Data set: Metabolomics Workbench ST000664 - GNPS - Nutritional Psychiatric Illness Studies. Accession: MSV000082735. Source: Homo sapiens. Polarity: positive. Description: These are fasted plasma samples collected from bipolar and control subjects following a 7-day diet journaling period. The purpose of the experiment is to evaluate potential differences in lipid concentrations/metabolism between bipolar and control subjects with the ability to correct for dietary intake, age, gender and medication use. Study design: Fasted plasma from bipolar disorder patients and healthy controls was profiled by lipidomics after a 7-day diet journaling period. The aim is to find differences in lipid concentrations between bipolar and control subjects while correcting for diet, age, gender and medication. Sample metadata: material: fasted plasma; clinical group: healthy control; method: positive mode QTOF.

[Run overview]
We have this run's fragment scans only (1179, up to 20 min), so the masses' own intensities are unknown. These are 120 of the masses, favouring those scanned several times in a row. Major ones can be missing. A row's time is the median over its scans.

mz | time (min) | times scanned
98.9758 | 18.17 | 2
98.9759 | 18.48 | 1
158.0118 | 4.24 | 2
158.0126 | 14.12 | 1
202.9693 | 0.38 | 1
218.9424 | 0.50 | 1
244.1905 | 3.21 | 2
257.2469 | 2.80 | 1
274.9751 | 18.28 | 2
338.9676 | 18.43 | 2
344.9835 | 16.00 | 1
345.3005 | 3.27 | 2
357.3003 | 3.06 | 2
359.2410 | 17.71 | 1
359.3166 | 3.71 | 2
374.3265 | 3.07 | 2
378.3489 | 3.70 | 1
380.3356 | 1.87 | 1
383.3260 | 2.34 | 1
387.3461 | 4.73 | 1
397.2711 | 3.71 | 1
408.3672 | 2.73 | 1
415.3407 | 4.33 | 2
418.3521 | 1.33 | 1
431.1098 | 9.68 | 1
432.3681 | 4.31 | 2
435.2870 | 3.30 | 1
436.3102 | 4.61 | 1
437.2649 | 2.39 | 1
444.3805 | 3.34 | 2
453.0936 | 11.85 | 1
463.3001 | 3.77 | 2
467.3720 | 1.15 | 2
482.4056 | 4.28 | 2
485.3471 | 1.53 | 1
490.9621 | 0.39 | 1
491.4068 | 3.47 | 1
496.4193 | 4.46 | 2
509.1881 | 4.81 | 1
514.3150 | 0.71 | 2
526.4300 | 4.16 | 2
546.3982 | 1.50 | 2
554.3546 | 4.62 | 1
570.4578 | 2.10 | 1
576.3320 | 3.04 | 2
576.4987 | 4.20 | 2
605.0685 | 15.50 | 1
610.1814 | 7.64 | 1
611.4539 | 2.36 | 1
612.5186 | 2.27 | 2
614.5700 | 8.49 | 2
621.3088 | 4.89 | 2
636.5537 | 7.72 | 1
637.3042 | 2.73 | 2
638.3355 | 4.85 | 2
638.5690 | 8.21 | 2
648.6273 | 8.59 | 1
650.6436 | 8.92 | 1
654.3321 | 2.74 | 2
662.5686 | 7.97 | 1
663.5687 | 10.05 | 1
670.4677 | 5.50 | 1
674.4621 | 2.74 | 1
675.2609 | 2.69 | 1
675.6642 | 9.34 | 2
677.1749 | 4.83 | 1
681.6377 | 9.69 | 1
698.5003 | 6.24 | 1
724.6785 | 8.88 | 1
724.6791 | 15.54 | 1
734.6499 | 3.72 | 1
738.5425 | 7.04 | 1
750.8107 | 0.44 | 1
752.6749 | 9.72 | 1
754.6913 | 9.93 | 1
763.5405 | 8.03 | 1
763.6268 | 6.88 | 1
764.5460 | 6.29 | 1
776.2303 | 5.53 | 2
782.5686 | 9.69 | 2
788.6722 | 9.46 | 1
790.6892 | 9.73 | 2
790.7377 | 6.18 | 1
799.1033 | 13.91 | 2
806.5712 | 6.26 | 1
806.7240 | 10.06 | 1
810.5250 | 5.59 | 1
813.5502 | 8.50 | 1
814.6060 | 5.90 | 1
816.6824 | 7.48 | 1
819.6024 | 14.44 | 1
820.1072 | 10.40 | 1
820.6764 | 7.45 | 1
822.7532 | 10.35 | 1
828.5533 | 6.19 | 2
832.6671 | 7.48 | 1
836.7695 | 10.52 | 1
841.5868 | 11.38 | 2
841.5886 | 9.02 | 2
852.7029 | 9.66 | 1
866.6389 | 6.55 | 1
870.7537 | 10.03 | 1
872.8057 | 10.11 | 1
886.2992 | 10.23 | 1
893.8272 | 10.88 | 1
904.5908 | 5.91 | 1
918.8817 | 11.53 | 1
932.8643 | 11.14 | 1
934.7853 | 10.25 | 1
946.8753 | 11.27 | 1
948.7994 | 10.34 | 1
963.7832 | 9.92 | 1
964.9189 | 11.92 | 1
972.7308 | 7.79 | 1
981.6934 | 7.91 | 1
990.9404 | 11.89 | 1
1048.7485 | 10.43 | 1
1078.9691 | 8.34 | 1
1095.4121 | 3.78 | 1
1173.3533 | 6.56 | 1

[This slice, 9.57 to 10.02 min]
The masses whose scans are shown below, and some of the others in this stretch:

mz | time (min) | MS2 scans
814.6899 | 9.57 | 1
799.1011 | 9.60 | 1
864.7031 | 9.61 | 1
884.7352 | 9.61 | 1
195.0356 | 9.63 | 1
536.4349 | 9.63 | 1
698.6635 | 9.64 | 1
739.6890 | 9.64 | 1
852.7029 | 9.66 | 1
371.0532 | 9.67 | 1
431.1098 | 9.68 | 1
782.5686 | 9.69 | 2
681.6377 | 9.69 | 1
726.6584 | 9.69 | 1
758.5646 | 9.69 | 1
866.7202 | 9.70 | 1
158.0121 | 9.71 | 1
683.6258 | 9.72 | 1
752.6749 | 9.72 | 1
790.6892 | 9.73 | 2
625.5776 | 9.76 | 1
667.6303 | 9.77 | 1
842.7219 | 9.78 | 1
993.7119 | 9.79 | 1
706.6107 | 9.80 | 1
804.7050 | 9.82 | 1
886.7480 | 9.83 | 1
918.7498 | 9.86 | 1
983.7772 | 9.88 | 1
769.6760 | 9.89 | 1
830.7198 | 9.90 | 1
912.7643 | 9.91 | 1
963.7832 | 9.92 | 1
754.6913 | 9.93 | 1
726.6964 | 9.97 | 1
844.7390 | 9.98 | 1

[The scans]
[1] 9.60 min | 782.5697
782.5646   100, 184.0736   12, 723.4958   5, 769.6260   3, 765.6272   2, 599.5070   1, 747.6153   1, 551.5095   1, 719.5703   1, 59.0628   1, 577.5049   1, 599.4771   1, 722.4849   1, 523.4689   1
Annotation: Peaks explained: 723.4958 C41H72O8P+, 523.4689 C33H63O4+, 184.0736 C5H15NO4P+. Probably PC 36:4, C44H80NO8P, as [M+H]+.

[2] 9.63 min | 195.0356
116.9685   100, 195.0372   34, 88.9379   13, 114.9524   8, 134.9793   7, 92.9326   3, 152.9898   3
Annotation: Likely inorganic or metal-containing ion.

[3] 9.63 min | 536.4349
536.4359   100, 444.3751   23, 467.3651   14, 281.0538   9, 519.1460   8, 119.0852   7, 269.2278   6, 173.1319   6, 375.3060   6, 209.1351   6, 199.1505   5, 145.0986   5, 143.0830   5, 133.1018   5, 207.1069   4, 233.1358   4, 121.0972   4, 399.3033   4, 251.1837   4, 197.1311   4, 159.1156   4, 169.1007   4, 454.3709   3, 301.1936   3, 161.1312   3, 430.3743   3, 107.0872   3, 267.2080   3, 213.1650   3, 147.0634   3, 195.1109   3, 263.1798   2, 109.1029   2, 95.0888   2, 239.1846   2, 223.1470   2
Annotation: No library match. Formula: undetermined. Fragments with one fitting formula: 133.1018 C10H13+, 119.0852 C9H11+.

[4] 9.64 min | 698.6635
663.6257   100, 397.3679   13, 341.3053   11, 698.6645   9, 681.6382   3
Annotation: Fragments: 663.6257 C43H83O4+, 397.3679 C25H49O3+, 341.3053 C21H41O3+. Tentative composition C43H88NO5+.

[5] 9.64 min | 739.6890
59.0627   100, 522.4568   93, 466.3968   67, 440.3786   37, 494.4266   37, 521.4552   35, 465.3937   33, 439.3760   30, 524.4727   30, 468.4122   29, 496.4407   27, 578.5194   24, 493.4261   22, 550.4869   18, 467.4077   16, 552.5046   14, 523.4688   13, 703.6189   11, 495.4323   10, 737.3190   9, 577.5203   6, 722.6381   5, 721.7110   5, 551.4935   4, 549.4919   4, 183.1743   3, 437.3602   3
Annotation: Ion formula C45H91N2O5+; adduct and structure open. Another ion of the same compound would help confirm this.

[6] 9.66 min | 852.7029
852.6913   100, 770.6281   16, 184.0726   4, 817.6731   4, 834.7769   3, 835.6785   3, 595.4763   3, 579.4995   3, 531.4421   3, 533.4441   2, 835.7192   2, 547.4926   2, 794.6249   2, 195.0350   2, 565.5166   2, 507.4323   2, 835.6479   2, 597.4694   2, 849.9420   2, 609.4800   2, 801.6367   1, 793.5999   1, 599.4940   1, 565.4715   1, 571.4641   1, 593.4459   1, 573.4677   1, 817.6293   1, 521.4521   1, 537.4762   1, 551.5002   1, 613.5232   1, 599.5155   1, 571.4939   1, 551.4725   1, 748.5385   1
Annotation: Fragment formulas: 835.6785 C54H91O6+, 817.6731 C54H89O5+, 770.6281 C48H84NO6+, 595.4763 C39H63O4+. Tentative composition C54H94NO6+.

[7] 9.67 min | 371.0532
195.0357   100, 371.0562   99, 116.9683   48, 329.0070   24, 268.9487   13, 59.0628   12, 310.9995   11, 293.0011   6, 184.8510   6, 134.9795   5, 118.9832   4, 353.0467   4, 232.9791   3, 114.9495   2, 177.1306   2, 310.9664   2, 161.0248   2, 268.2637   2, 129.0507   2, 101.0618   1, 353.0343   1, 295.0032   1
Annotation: Likely metal adduct ion.

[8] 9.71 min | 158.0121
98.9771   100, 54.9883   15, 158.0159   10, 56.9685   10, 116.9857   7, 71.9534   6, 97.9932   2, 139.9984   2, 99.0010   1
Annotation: Likely inorganic or metal-containing ion.

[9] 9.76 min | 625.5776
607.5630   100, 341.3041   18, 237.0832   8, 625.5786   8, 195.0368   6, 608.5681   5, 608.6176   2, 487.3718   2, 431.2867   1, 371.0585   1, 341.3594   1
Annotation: Fragments: 607.5630 C39H75O4+, 341.3041 C21H41O3+. Tentative composition C39H77O5+.

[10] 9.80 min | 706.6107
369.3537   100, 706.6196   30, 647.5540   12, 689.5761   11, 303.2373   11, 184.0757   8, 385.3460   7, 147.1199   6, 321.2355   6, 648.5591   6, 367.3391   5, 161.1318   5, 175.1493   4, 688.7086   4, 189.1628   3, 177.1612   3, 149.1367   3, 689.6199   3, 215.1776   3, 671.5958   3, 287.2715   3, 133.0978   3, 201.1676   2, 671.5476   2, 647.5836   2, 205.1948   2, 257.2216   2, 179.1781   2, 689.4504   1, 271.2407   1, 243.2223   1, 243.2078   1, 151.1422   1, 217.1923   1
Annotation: Fragments: 385.3460 C27H45O+, 369.3537 C27H45+, 184.0757 C12H10NO+, 161.1318 C12H17+. Ion C47H80NO3+, likely [M+NH4]+ of C47H76O3; structure open. Likely class: Steroids and steroid derivatives.

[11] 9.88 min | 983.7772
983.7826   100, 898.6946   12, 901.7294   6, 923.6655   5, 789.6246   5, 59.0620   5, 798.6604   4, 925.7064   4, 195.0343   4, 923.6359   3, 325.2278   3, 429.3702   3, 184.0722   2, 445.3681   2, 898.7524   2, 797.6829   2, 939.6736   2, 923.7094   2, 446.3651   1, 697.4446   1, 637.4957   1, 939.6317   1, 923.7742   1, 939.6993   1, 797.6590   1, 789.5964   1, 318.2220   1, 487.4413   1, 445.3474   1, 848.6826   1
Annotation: Fragments: 898.6946 C51H97NO9P+, 798.6604 C43H93NO9P+. Tentatively the lipid PS O-50:4 (C56H104NO9P, [M+NH4]+).

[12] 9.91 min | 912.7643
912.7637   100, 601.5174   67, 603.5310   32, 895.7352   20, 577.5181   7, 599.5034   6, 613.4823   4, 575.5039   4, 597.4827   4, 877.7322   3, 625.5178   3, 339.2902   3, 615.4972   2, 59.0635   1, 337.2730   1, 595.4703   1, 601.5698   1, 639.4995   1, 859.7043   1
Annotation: Assigned product ions: 895.7352 C57H99O7+, 603.5310 C39H71O4+, 601.5174 C39H69O4+, 577.5181 C37H69O4+. Tentative composition C57H102NO7+.

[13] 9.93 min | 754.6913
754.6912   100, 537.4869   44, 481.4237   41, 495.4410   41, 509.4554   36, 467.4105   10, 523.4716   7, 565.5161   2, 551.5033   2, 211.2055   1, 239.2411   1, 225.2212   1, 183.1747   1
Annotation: Fragment formulas: 537.4869 C34H65O4+, 523.4716 C33H63O4+, 509.4554 C32H61O4+, 495.4410 C31H59O4+, 481.4237 C30H57O4+, 467.4105 C29H55O4+. [M+NH4]+ of TG 43:0, C46H88O6 (rule-based lipid annotation).

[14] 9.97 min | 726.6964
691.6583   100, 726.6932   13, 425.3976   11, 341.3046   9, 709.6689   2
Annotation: Peaks explained: 691.6583 C45H87O4+, 425.3976 C27H53O3+, 341.3046 C21H41O3+. Tentative composition C45H92NO5+.

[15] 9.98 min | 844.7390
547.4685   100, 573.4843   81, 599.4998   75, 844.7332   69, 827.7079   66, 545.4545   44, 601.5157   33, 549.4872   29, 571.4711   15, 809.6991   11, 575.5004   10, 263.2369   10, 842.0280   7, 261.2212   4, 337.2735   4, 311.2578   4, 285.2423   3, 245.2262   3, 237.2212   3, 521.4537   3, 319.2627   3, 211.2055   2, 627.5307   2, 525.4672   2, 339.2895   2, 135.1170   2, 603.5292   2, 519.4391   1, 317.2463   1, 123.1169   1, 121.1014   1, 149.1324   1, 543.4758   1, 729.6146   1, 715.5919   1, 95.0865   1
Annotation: Assigned ions: 599.4998 C39H67O4+, 573.4843 C37H65O4+, 547.4685 C35H63O4+. Level 3: TG 50:4 | C53H94O6 | [M+NH4]+. Sum composition; the individual chains are not resolved.

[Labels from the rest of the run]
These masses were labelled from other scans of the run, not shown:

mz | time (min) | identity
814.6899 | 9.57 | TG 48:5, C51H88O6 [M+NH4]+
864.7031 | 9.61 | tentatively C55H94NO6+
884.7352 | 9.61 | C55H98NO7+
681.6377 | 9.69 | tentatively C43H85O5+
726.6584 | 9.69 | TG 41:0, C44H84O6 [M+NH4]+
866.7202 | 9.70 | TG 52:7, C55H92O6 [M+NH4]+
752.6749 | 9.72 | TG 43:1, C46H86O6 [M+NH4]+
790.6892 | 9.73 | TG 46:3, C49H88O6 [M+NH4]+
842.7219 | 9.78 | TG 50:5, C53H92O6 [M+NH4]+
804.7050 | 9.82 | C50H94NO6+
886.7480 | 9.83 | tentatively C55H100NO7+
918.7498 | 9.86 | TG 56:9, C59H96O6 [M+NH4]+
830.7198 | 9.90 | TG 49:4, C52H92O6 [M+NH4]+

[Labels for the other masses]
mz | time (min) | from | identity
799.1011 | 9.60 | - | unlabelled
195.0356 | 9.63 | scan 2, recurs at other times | probably an inorganic or metal-containing ion (perhaps background, or a peak's tail)
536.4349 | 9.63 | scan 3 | unlabelled
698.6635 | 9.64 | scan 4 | tentatively C43H88NO5+
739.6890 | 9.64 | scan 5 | probably C45H91N2O5+
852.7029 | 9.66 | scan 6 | tentatively C54H94NO6+
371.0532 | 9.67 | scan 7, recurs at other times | probably a metal adduct ion (perhaps background, or a peak's tail)
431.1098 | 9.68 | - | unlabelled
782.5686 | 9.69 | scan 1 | likely PC 36:4, C44H80NO8P [M+H]+
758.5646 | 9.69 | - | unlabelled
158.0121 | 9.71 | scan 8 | probably an inorganic or metal-containing ion
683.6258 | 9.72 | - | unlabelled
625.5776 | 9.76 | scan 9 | tentatively C39H77O5+
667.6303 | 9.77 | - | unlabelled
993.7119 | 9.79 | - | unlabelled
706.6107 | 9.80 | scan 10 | probably C47H76O3 [M+NH4]+
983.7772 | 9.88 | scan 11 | tentatively PS O-50:4, C56H104NO9P [M+NH4]+
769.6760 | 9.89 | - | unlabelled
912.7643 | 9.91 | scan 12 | tentatively C57H102NO7+
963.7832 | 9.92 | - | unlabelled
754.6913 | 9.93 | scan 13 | TG 43:0, C46H88O6 [M+NH4]+
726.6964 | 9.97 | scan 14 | tentatively C45H92NO5+
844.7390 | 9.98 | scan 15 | TG 50:4, C53H94O6 [M+NH4]+